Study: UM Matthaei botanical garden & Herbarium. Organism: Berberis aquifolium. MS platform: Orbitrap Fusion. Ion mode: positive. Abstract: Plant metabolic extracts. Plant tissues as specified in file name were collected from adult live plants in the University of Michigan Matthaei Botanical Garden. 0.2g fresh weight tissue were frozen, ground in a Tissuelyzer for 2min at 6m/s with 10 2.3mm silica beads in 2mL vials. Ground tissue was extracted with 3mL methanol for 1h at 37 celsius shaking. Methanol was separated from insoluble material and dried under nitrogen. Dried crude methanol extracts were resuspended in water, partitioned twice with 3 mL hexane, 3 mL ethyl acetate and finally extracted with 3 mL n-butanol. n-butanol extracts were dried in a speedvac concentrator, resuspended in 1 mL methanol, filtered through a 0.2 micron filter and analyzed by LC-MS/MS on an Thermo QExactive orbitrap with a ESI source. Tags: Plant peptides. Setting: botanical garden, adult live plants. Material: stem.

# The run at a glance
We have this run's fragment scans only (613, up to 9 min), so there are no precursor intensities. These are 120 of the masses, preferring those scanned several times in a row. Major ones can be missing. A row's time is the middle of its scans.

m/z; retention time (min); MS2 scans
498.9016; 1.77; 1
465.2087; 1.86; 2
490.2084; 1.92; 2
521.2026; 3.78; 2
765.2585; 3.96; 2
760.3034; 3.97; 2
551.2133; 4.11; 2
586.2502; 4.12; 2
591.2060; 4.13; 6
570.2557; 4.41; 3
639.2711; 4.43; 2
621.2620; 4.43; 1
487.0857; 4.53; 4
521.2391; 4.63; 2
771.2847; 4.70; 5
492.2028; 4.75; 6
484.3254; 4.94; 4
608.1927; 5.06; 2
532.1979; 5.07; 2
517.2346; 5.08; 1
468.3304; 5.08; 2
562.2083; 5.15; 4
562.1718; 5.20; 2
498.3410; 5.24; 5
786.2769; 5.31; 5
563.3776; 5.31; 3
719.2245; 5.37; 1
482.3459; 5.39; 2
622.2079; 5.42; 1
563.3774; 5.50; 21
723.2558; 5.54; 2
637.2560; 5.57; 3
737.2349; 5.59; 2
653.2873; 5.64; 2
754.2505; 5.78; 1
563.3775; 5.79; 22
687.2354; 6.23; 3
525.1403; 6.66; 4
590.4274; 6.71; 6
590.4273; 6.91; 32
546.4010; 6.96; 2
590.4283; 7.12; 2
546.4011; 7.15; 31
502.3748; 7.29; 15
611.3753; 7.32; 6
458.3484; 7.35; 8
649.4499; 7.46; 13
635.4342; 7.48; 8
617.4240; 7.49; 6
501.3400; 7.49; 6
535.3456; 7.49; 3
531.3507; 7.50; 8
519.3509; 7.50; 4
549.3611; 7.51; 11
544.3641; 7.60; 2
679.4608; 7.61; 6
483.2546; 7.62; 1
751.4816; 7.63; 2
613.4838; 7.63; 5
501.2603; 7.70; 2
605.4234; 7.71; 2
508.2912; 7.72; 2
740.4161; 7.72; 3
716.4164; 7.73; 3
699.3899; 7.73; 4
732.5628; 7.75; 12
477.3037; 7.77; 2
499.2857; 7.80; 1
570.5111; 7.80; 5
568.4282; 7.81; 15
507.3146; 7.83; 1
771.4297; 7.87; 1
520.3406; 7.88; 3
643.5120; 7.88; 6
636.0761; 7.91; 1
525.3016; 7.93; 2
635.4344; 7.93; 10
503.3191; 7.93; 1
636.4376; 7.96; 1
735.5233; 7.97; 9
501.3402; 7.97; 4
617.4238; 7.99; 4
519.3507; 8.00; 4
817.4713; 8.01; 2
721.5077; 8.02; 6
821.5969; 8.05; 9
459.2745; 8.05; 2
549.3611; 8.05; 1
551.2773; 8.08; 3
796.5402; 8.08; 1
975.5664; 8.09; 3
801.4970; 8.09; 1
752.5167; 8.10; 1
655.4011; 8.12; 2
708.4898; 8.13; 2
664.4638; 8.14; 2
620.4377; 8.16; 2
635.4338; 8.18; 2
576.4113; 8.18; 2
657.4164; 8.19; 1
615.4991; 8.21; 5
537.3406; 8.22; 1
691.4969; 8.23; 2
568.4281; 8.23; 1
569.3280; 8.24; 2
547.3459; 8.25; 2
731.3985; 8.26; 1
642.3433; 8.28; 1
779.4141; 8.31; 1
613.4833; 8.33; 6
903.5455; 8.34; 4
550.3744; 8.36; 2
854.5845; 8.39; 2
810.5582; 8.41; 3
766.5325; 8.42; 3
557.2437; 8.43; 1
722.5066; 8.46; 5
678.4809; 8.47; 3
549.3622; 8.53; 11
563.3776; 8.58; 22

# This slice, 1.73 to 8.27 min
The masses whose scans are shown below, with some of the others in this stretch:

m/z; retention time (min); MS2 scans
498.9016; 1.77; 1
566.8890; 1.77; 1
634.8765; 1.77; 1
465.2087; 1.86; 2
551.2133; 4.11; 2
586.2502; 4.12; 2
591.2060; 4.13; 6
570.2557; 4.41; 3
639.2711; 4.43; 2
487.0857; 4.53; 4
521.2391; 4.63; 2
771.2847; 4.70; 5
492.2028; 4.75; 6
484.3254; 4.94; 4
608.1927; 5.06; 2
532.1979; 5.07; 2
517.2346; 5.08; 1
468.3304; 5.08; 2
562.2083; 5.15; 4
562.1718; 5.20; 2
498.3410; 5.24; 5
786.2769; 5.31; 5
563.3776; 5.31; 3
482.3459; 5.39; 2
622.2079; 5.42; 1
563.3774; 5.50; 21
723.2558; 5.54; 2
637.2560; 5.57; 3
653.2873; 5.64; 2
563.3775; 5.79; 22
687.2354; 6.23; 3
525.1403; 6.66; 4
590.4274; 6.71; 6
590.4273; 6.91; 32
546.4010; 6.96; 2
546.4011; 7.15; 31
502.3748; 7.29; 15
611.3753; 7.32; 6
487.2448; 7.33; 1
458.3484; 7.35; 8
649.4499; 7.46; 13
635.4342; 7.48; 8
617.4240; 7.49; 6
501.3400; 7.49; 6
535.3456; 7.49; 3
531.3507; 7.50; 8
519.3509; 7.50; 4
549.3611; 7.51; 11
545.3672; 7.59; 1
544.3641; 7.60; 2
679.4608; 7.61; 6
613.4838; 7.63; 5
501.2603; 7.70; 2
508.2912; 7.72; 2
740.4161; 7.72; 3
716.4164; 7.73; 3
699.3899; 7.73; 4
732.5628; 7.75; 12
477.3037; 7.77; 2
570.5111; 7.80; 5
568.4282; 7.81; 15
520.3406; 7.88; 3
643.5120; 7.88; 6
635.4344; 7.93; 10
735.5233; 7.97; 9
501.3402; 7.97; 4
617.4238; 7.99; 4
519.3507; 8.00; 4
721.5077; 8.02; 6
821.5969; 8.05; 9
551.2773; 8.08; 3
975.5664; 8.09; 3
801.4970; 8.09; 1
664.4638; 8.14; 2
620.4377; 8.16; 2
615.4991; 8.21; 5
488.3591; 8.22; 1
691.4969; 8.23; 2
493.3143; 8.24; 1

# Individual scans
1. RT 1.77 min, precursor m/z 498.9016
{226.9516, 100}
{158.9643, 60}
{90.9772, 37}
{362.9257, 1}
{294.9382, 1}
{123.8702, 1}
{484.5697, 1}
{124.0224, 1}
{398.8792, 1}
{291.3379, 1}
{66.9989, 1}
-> Reads as salt cluster ion. Confidence 0.96.

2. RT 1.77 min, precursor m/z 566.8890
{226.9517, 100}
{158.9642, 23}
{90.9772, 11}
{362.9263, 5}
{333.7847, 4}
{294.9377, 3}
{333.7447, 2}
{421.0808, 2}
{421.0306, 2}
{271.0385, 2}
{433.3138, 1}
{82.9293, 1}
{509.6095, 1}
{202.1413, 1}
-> Reads as salt cluster ion. Confidence 0.80.

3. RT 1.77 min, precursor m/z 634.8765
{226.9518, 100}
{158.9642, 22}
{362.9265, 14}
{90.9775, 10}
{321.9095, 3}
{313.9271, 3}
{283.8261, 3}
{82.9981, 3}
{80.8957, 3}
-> Reads as salt cluster ion. Confidence 0.80.

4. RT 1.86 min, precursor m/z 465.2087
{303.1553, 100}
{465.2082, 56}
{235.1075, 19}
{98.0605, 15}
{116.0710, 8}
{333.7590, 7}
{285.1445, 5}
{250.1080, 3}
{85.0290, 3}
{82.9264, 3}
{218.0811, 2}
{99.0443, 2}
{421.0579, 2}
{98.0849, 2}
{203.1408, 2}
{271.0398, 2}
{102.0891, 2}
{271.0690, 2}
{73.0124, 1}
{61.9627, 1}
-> [M+H]+ of C19H32N2O11; a weak lead is COC1=C(NC(CCC(N)=O)COC2OC(CO)C(O)C(O)C2O)CC(O)(CO)CC1=O or something close to it. Confidence 0.51.
Structure candidates for C19H32N2O11 [M+H]+, most likely first: COC1=C(NC(CCC(N)=O)COC2OC(CO)C(O)C(O)C2O)CC(O)(CO)CC1=O (0.38); COC1=C(NC(CCC(N)=O)COC2C(CO)OC(O)C(O)C2O)CC(O)(CO)CC1=O (0.18); COC1=C(NC(CO)CCC(N)=O)CC(CO)(OC2C(CO)OC(O)C(O)C2O)CC1=O (0.03); not listed (0.41)
Peak formulas, by exact mass: 465.2082: precursor; 303.1553: C13H23N2O6+; 285.1445: C13H21N2O5+; 235.1075: C12H15N2O3+; 116.0710: C5H10NO2+; 98.0605: C5H8NO+

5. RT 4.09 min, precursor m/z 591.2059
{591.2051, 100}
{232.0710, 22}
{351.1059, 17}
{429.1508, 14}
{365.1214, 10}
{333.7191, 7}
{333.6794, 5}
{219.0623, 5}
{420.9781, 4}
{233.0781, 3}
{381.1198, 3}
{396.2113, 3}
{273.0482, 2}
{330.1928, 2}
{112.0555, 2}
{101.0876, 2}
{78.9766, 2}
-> [M+Na]+ of C27H36O13; a weak lead is Citrusin B, COc1cc(C(O)C(CO)Oc2c(OC)cc(C=CCO)cc2OC)ccc1OC1OC(CO)C(O)C(O)C1O or something close to it. Confidence 0.57. Likely class: Lignan glycosides.
Peak formulas, by exact mass: 591.2051: precursor; 429.1508: C21H26NaO8+; 381.1198: C18H21O9+; 365.1214: C16H22NaO8+; 351.1059: C15H20NaO8+; 233.0781: C11H14NaO4+; 232.0710: C11H13NaO4+•; 219.0623: C10H12NaO4+

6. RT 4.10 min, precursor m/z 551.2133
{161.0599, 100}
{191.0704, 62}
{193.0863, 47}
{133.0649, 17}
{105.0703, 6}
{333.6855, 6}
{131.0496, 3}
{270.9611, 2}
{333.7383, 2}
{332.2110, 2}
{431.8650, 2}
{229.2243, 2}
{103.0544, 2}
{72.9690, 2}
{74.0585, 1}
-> Ion C27H35O12+, likely [M+H]+ of C27H34O12; structure open. Confidence 0.74.
Peak formulas, by exact mass: 193.0863: C11H13O3+; 191.0704: C11H11O3+; 161.0599: C10H9O2+; 133.0649: C9H9O+; 105.0703: C8H9+

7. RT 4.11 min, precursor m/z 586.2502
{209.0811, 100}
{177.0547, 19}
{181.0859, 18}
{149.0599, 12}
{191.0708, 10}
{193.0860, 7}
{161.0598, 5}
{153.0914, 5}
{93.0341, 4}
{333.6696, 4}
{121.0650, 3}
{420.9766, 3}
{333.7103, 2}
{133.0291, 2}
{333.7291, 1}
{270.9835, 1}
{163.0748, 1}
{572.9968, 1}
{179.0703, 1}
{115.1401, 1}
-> Appears at about the same time as scan 5, and the two masses fit one molecule, C27H36O13, as [M+Na]+ there and [M+NH4]+ here. [M+NH4]+ of C27H36O13; a weak lead is Citrusin B, COc1cc(C(O)C(CO)Oc2c(OC)cc(C=CCO)cc2OC)ccc1OC1OC(CO)C(O)C(O)C1O or something close to it. Confidence 0.52.
Structure candidates for C27H36O13 [M+NH4]+, most likely first: Citrusin B, COc1cc(C(O)C(CO)Oc2c(OC)cc(C=CCO)cc2OC)ccc1OC1OC(CO)C(O)C(O)C1O (0.30); Guaiacylglycerol beta-sinapyl ether 7-O-glucoside, COc1cc(C(OC2OC(CO)C(O)C(O)C2O)C(CO)Oc2c(OC)cc(C=CCO)cc2OC)ccc1O (0.11); COc1cc(C(O)C(CO)Oc2c(OC)cc(C=CCOC3OC(CO)C(O)C(O)C3O)cc2OC)ccc1O (0.03); not listed (0.56)
Peak formulas, by exact mass: 209.0811: C11H13O4+; 193.0860: C11H13O3+; 191.0708: C11H11O3+; 181.0859: C10H13O3+; 177.0547: C10H9O3+; 161.0598: C10H9O2+; 153.0914: C9H13O2+; 149.0599: C9H9O2+

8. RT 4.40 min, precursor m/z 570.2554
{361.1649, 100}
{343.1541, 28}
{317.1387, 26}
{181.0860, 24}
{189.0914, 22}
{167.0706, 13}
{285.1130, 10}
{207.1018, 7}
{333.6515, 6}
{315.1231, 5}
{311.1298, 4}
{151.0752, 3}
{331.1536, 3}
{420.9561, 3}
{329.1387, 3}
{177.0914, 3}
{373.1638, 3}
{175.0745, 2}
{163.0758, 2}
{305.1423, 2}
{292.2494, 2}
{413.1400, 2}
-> [M+NH4]+ of C27H36O12; a weak lead is COc1cc(C2Oc3c(OC)cc(CCCO)cc3C2COC2OC(CO)C(O)C(O)C2O)cc(OC)c1O or something close to it. Confidence 0.52. Likely class: 2-arylbenzofuran flavonoids.
Peak formulas, by exact mass: 361.1649: C20H25O6+; 343.1541: C20H23O5+; 317.1387: C18H21O5+; 315.1231: C18H19O5+; 285.1130: C17H17O4+; 207.1018: C12H15O3+; 189.0914: C12H13O2+; 181.0860: C10H13O3+; 167.0706: C9H11O3+

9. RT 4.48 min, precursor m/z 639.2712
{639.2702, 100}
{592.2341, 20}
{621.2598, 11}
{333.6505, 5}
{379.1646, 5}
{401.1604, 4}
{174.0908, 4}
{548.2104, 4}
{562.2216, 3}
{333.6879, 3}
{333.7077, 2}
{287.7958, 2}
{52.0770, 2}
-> Best ion formula, uncertain: C37H39N2O8+. Confidence 0.79.
Structure candidates for C37H38N2O8 [M+H]+, most likely first: COc1cc2c3cc1Oc1c(O)c(OC)cc4c1C(Cc1cc5c(c(c1)Oc1ccc(cc1)CC3[N+](C)([O-])CC2)OCO5)N(C)CC4 (0.10); not listed (0.90)
Peak formulas, by exact mass: 639.2702: precursor; 621.2598: C37H37N2O7+ (H2O lost); 592.2341: C36H34NO7+ (CH5NO lost); 562.2216: C35H32NO6+ (C2H7NO2 lost); 548.2104: C37H28N2O3+•; 401.1604: C22H25O7+; 379.1646: C22H23N2O4+; 174.0908: C11H12NO+

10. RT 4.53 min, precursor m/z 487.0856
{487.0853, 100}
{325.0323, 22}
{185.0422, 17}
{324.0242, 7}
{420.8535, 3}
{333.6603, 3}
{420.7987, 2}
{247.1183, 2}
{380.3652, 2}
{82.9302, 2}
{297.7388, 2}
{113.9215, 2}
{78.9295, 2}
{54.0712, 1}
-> [M+Na]+ of C21H20O12; a weak lead is Hyperoside, O=c1c(OC2OC(CO)C(O)C(O)C2O)c(-c2ccc(O)c(O)c2)oc2cc(O)cc(O)c12 or something close to it. Confidence 0.62. Likely class: Flavonoids.
Peak formulas, by exact mass: 487.0853: precursor; 325.0323: C15H10NaO7+; 324.0242: C15H9NaO7+•; 185.0422: C6H10NaO5+

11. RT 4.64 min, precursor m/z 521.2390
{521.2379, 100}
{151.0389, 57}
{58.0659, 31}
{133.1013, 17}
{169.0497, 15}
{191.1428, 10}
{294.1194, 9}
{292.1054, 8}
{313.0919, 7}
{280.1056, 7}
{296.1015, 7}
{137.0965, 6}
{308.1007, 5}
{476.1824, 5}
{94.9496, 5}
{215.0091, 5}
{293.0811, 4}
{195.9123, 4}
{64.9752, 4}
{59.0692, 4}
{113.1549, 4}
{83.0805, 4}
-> Ion C27H37O10+, likely [M+H]+ of C27H36O10; structure open. Confidence 0.83. Likely class: Tannins. This scan alone may not settle the call.
Structure candidates for C27H36O10 [M+H]+, most likely first: COc1cc(C(=O)OCC2OC(OC(C)C=CC3C(C)=CC(=O)CC3(C)C)C(O)C(O)C2O)ccc1O (in silico) (0.14); not listed (0.86)
Peak formulas, by exact mass: 521.2379: precursor; 313.0919: C14H17O8+; 191.1428: C13H19O+; 169.0497: C8H9O4+; 151.0389: C8H7O3+; 137.0965: C9H13O+; 133.1013: C10H13+

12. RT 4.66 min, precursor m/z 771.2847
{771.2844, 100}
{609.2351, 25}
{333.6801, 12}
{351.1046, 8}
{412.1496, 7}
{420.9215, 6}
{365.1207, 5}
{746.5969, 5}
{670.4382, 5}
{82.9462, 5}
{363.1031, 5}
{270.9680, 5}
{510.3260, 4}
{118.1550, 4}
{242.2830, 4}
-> Ion C37H48NaO16+, likely [M+Na]+ of C37H48O16; structure open. This scan alone may not settle the call. Confidence 0.92.
Structure candidates for C37H48O16 [M+Na]+, most likely first: COc1cc(C(O)C(CO)Oc2c(OC)cc(C3Oc4c(OC)cc(CCCO)cc4C3CO)cc2OC)ccc1OC1OC(CO)C(O)C(O)C1O (in silico) (0.11); COc1cc(CC2COC(c3cc(OC)c(OC(CO)C(O)c4ccc(OC5OC(CO)C(O)C(O)C5O)c(OC)c4)c(OC)c3)C2CO)ccc1O (in silico) (0.06); not listed (0.83)
Peak formulas, by exact mass: 771.2844: precursor; 412.1496: C21H25NaO7+•; 365.1207: C16H22NaO8+; 363.1031: C25H15O3+; 351.1046: C15H20NaO8+

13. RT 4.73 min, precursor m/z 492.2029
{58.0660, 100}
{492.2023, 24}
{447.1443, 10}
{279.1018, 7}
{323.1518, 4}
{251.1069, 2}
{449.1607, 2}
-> Tentative formulas, best first: C28H30NO7+, score 0.49. Mass differences fit C2H7N to 447.1443. Low-mass fragments fit 58.0660 C3H8N+.

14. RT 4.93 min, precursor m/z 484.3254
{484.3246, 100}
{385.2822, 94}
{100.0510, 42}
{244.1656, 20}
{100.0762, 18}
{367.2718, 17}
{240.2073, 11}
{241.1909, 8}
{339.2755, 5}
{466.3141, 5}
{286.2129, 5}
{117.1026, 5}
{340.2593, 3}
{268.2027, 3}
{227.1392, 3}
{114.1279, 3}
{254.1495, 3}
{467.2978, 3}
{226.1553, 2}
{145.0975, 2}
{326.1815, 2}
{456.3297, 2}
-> Low-mass fragments fit 100.0762 C5H10NO+.

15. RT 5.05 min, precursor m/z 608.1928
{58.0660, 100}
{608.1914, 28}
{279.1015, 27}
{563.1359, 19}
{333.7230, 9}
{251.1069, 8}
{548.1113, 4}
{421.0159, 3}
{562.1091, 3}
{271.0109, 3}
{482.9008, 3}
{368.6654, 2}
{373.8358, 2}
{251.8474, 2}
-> Tentative formulas, best first: C35H30NO9+, score 0.26. Mass differences fit C2H7N to 563.1359. Low-mass fragments fit 58.0660 C3H8N+.

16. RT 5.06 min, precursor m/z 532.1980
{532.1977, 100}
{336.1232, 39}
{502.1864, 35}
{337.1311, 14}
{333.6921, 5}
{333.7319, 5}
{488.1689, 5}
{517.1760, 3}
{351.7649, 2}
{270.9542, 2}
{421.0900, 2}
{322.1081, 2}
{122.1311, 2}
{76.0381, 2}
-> [M+H]+ of C30H29NO8; a weak lead is COc1cc(Cc2nccc3cc(OC)c(OC)cc23)c(C2OC(=O)c3c2ccc(OC)c3OC)cc1OC or something close to it. Confidence 0.51.
Structure candidates for C30H29NO8 [M+H]+, most likely first: COc1cc(Cc2nccc3cc(OC)c(OC)cc23)c(C2OC(=O)c3c2ccc(OC)c3OC)cc1OC (0.35); not listed (0.65)
Peak formulas, by exact mass: 532.1977: precursor; 502.1864: C29H28NO7+ (CH2O lost); 488.1689: C28H26NO7+ (C2H4O lost); 421.0900: C23H17O8+; 337.1311: C20H19NO4+•; 336.1232: C20H18NO4+; 322.1081: C19H16NO4+

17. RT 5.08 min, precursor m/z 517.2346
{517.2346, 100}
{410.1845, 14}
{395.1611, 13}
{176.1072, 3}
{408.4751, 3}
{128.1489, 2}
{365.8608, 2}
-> Best ion formula, uncertain: C30H33N2O6+. This scan alone may not settle the call. Confidence 0.70.
Peak formulas, by exact mass: 517.2346: precursor; 410.1845: C23H26N2O5+•; 395.1611: C22H23N2O5+; 176.1072: C11H14NO+

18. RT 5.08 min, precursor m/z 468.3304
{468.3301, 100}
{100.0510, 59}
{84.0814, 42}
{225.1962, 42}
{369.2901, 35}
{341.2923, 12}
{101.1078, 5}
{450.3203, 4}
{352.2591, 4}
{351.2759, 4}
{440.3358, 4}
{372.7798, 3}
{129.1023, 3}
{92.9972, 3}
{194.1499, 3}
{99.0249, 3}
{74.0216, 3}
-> Low-mass fragments fit 101.1078 C5H13N2+, 84.0814 C5H10N+. Commonly read as 84.0814 (lysine or pipecolate immonium), though other structures fit.

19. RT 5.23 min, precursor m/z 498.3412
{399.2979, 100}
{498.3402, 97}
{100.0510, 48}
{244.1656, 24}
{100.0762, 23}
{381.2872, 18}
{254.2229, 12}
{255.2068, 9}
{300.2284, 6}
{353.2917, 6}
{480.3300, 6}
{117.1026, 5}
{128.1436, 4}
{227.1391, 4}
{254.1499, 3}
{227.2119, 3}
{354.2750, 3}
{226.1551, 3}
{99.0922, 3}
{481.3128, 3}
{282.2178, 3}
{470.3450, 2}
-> Tentative formulas, best first: C23H44N7O5+, score 0.11. Low-mass fragments fit 117.1026 C5H13N2O+, 100.0762 C5H10NO+.

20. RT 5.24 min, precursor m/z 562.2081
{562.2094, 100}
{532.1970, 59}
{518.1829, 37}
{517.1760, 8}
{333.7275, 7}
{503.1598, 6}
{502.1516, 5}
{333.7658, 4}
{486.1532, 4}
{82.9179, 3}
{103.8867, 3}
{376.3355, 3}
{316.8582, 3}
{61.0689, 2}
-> Tentative formulas, best first: C31H32NO9+, score 0.47. Mass differences fit CH2O to 532.1970.

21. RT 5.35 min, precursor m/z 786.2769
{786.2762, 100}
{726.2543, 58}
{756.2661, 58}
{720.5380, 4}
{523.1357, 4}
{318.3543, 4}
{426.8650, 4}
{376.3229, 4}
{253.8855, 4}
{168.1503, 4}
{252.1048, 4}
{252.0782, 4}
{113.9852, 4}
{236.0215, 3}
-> Mass differences fit CH2O to 756.2661, C2H4O2 to 726.2543.

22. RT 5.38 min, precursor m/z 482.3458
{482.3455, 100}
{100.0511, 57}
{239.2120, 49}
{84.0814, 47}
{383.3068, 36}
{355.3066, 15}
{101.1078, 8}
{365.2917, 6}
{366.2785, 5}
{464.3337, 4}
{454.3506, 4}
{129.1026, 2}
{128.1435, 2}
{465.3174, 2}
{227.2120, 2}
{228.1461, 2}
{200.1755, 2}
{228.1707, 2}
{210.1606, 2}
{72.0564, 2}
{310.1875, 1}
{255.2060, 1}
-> Low-mass fragments fit 101.1078 C5H13N2+, 84.0814 C5H10N+. Commonly read as 84.0814 (lysine or pipecolate immonium), though other structures fit.

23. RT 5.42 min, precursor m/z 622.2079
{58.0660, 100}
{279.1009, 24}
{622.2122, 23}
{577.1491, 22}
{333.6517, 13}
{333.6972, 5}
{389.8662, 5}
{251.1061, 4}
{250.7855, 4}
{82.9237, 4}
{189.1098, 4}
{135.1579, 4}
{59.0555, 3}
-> Tentative formulas, best first: C36H32NO9+, score 0.43. Mass differences fit C2H7N to 577.1491. Low-mass fragments fit 58.0660 C3H8N+.

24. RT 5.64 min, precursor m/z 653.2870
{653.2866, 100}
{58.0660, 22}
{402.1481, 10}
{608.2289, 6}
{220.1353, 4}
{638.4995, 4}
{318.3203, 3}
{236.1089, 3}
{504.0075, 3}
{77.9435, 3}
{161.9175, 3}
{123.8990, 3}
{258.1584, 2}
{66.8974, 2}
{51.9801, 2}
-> Mass differences fit C2H7N to 608.2289. Low-mass fragments fit 58.0660 C3H8N+.

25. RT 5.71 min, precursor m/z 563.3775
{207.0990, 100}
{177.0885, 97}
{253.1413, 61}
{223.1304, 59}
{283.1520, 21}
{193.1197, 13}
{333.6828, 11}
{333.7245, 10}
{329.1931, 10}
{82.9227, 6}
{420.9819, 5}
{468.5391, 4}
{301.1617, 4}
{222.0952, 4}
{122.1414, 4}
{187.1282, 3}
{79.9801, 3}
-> Tentative formulas, best first: C27H56NaO10+, score 0.50.

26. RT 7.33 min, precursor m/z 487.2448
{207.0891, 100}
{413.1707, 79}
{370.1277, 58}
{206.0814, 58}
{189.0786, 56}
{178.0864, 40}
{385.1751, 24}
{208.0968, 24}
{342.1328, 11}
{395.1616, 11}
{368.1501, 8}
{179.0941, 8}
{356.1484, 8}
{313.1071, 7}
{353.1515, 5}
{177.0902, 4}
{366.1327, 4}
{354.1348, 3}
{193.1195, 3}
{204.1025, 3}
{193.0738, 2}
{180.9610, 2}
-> Tentative formulas, best first: C26H35N2O7+, score 0.18.

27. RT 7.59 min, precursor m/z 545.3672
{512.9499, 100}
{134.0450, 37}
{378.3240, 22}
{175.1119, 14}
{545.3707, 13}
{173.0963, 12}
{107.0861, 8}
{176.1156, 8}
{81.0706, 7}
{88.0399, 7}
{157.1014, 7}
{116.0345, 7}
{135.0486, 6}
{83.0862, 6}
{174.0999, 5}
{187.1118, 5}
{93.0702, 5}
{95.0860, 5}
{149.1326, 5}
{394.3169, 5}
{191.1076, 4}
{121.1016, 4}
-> Best ion formula, uncertain: C32H50NO6+. What was isolated is the M+1 isotope of that ion.

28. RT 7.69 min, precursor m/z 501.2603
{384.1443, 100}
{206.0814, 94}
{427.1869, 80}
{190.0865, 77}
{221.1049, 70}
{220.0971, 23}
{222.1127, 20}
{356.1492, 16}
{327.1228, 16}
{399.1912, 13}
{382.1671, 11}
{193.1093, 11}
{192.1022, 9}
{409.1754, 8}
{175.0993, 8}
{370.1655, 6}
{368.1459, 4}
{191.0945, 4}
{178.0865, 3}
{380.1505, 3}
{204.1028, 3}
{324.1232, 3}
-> Ion C27H37N2O7+, likely [M+H]+ of C27H36N2O7; structure open. Confidence 0.85.
Peak formulas, by exact mass: 427.1869: C23H27N2O6+ (C4H10O lost); 399.1912: C22H27N2O5+; 384.1443: C21H22NO6+; 382.1671: C22H24NO5+; 370.1655: C21H24NO5+; 356.1492: C20H22NO5+; 327.1228: C19H19O5+; 222.1127: C12H16NO3+; 221.1049: C12H15NO3+•; 220.0971: C12H14NO3+; 206.0814: C11H12NO3+; 193.1093: C11H15NO2+•; 192.1022: C11H14NO2+; 190.0865: C11H12NO2+

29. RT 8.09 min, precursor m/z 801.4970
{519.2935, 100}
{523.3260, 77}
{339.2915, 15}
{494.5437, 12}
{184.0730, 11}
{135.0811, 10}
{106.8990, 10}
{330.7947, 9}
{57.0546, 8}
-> Ion C40H74NaO14+, likely [M+Na]+ of C40H74O14; structure open. Confidence 0.91. Likely class: Benzene and substituted derivatives. This ion alone may not settle the call.
Peak formulas, by exact mass: 523.3260: C27H48NaO8+; 339.2915: C21H39O3+; 135.0811: C9H11O+

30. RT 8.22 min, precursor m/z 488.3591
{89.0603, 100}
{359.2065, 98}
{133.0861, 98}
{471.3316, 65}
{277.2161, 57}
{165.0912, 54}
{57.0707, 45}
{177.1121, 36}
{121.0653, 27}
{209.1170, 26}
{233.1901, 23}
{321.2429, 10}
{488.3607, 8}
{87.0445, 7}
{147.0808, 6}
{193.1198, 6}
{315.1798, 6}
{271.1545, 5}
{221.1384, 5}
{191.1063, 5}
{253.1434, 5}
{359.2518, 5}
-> [M+NH4]+ of C26H46O7, probably CC(C)(C)CC(C)(C)c1ccc(OCCOCCOCCOCCOCCOCCO)cc1. Confidence 0.78. Likely class: Benzene and substituted derivatives.
Structure candidates for C26H46O7 [M+NH4]+, most likely first: CC(C)(C)CC(C)(C)c1ccc(OCCOCCOCCOCCOCCOCCO)cc1 (0.78); not listed (0.22)
Peak formulas, by exact mass: 488.3607: precursor; 471.3316: C26H47O7+ (NH3 lost); 359.2065: C18H31O7+ from *c1ccc(OCCOCCOCCOCCOCCOCCO)cc1; 315.1798: C16H27O6+; 271.1545: C14H23O5+; 253.1434: C14H21O4+; 233.1901: C16H25O+ from *CCOc1ccc(C(C)(C)CC(C)(C)C)cc1; 209.1170: C12H17O3+; 191.1063: C12H15O2+; 165.0912: C10H13O2+; 147.0808: C10H11O+; 121.0653: C8H9O+; 87.0445: C4H7O2+; 57.0707: C4H9+ from *C(C)(C)C

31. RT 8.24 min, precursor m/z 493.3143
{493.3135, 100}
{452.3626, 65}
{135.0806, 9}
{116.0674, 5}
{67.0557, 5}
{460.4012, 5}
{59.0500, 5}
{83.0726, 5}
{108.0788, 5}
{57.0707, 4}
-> Comes out with scan 30, and together they fit one molecule, C26H46O7, as [M+NH4]+ there and [M+Na]+ here. That would make the ion C26H46NaO7+.

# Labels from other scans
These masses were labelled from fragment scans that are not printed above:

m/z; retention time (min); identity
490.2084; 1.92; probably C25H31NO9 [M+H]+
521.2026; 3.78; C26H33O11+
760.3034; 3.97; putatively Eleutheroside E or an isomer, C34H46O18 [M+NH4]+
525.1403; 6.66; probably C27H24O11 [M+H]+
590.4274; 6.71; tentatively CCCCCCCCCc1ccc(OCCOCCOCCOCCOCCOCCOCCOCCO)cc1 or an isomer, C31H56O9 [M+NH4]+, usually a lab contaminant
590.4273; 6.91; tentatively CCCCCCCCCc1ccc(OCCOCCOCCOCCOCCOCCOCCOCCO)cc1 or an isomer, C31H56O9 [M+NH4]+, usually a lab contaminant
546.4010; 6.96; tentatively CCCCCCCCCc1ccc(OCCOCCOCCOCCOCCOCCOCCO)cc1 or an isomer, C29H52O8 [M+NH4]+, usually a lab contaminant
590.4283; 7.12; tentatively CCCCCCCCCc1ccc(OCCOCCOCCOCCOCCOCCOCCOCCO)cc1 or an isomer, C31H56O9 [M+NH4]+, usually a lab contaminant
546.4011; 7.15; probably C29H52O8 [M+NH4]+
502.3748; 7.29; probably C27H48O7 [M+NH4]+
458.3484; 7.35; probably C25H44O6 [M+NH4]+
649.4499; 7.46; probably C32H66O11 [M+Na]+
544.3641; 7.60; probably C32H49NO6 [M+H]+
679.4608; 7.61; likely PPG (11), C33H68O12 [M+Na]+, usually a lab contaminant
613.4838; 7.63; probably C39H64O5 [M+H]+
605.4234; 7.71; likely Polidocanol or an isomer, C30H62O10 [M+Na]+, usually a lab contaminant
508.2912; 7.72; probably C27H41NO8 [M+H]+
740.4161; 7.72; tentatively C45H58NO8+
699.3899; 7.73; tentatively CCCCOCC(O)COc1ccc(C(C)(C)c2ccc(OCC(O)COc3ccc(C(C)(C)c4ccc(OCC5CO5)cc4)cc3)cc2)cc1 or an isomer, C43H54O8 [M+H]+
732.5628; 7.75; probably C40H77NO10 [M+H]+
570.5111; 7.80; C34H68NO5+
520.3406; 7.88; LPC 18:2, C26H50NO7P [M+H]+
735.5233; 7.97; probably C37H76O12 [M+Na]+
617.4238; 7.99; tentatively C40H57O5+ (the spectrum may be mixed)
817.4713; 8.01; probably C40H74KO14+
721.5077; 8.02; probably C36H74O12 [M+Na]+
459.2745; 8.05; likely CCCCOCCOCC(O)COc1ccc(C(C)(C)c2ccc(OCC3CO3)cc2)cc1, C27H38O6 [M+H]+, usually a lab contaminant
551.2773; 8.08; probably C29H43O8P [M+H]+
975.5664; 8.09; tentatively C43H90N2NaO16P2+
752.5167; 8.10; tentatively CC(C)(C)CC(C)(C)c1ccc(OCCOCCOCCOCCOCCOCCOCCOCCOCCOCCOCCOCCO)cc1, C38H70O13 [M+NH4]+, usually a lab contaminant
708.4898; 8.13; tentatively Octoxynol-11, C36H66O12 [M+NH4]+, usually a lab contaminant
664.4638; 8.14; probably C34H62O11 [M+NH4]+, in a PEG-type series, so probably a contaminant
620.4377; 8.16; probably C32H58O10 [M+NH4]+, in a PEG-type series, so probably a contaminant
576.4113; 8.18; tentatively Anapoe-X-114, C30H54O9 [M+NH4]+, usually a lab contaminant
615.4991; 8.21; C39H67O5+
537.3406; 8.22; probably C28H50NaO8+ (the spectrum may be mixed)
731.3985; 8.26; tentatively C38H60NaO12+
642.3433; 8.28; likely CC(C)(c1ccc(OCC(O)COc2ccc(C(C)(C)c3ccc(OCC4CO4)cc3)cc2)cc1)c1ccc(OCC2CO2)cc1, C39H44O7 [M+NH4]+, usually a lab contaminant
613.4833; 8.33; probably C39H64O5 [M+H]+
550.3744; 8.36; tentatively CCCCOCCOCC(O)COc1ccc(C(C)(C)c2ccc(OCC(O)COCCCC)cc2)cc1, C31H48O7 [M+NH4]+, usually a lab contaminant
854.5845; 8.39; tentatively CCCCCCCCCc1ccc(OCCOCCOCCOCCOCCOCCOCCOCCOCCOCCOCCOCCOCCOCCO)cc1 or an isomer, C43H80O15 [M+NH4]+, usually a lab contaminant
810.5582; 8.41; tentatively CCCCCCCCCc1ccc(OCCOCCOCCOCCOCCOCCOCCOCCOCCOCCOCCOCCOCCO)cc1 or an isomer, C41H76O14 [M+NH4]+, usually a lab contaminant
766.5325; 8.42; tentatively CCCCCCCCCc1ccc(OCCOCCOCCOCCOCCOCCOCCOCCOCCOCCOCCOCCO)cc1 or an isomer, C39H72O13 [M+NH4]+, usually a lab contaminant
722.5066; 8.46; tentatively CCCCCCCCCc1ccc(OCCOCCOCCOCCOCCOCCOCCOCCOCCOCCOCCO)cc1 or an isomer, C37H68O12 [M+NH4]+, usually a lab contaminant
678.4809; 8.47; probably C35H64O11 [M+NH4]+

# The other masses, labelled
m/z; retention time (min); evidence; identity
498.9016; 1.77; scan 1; probably a salt cluster ion
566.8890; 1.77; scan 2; probably a salt cluster ion
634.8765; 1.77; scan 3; probably a salt cluster ion
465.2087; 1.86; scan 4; tentatively COC1=C(NC(CCC(N)=O)COC2OC(CO)C(O)C(O)C2O)CC(O)(CO)CC1=O or an isomer, C19H32N2O11 [M+H]+
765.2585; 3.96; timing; probably [M+Na]+ of the molecule that gives 760.3034 (putatively Eleutheroside E or an isomer)
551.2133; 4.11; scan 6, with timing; probably [M+H-H2O]+ of the molecule that gives 586.2502 (tentatively Citrusin B or an isomer)
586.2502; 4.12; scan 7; tentatively Citrusin B or an isomer, C27H36O13 [M+NH4]+
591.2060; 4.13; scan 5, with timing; probably [M+Na]+ of the molecule that gives 586.2502 (tentatively Citrusin B or an isomer)
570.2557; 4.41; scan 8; tentatively COc1cc(C2Oc3c(OC)cc(CCCO)cc3C2COC2OC(CO)C(O)C(O)C2O)cc(OC)c1O or an isomer, C27H36O12 [M+NH4]+
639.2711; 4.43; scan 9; tentatively C37H39N2O8+
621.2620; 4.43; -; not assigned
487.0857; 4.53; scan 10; tentatively Hyperoside or an isomer, C21H20O12 [M+Na]+
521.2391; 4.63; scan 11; probably C27H36O10 [M+H]+
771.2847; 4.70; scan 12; probably C37H48O16 [M+Na]+
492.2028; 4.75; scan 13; not assigned
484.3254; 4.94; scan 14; not assigned
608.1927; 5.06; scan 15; not assigned
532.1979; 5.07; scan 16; tentatively COc1cc(Cc2nccc3cc(OC)c(OC)cc23)c(C2OC(=O)c3c2ccc(OC)c3OC)cc1OC or an isomer, C30H29NO8 [M+H]+
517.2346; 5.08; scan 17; tentatively C30H33N2O6+
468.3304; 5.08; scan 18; not assigned
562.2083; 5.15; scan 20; not assigned
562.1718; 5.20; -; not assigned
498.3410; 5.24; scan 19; not assigned
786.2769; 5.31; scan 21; not assigned
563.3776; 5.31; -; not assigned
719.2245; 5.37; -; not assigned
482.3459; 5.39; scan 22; not assigned
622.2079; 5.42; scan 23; not assigned
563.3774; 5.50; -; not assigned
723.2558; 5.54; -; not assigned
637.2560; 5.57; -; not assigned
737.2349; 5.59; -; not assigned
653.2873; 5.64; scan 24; not assigned
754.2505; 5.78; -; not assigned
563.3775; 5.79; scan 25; not assigned
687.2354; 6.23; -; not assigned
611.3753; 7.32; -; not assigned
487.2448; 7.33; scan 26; not assigned
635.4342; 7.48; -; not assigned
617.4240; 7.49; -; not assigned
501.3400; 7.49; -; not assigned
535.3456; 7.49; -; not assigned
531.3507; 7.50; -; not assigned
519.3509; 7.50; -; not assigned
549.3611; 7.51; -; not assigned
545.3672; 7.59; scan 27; perhaps an isotope peak of C32H50NO6+
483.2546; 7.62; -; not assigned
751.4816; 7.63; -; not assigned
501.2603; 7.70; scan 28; probably C27H36N2O7 [M+H]+
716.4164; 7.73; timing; probably [M+NH4]+ of the molecule that gives 699.3899 (C43H54O8)
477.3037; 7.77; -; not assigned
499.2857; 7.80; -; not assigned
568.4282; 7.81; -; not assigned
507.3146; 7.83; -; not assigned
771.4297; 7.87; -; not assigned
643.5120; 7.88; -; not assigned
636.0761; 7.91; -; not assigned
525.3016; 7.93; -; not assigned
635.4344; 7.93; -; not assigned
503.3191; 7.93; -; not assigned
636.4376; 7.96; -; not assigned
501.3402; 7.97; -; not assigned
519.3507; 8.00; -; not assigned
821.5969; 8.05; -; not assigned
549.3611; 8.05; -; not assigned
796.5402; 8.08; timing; probably [M+NH4]+ of the molecule that gives 801.4970 (C40H74O14)
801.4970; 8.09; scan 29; probably C40H74O14 [M+Na]+
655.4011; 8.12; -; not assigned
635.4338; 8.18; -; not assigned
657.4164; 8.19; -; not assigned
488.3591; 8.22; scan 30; likely CC(C)(C)CC(C)(C)c1ccc(OCCOCCOCCOCCOCCOCCO)cc1, C26H46O7 [M+NH4]+, usually a lab contaminant
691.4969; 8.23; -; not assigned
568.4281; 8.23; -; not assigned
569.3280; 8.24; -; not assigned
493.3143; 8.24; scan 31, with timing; probably [M+Na]+ of the molecule that gives 488.3591 (C26H46O7), usually a lab contaminant
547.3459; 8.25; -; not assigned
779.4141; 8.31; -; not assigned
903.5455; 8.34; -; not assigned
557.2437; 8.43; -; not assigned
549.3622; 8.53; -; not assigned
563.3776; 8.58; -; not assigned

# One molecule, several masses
- At 3.97 min, 2 masses probably come from one molecule, putatively Eleutheroside E or an isomer (C34H46O18): 760.3034 [M+NH4]+ and 765.2585 [M+Na]+.
- At 4.12 min, 3 masses probably come from one molecule, tentatively Citrusin B or an isomer (C27H36O13): 586.2502 [M+NH4]+, 591.2060 [M+Na]+ and 551.2133 [M+H-H2O]+.
- At 7.73 min, 2 masses probably come from one molecule, tentatively CCCCOCC(O)COc1ccc(C(C)(C)c2ccc(OCC(O)COc3ccc(C(C)(C)c4ccc(OCC5CO5)cc4)cc3)cc2)cc1 or an isomer (C43H54O8): 699.3899 [M+H]+ and 716.4164 [M+NH4]+.
- At 8.09 min, 2 masses probably come from one molecule, C40H74O14: 801.4970 [M+Na]+ and 796.5402 [M+NH4]+.
- At 8.22 min, 2 masses probably come from one molecule, likely CC(C)(C)CC(C)(C)c1ccc(OCCOCCOCCOCCOCCOCCO)cc1 (C26H46O7), usually a lab contaminant: 488.3591 [M+NH4]+ and 493.3143 [M+Na]+.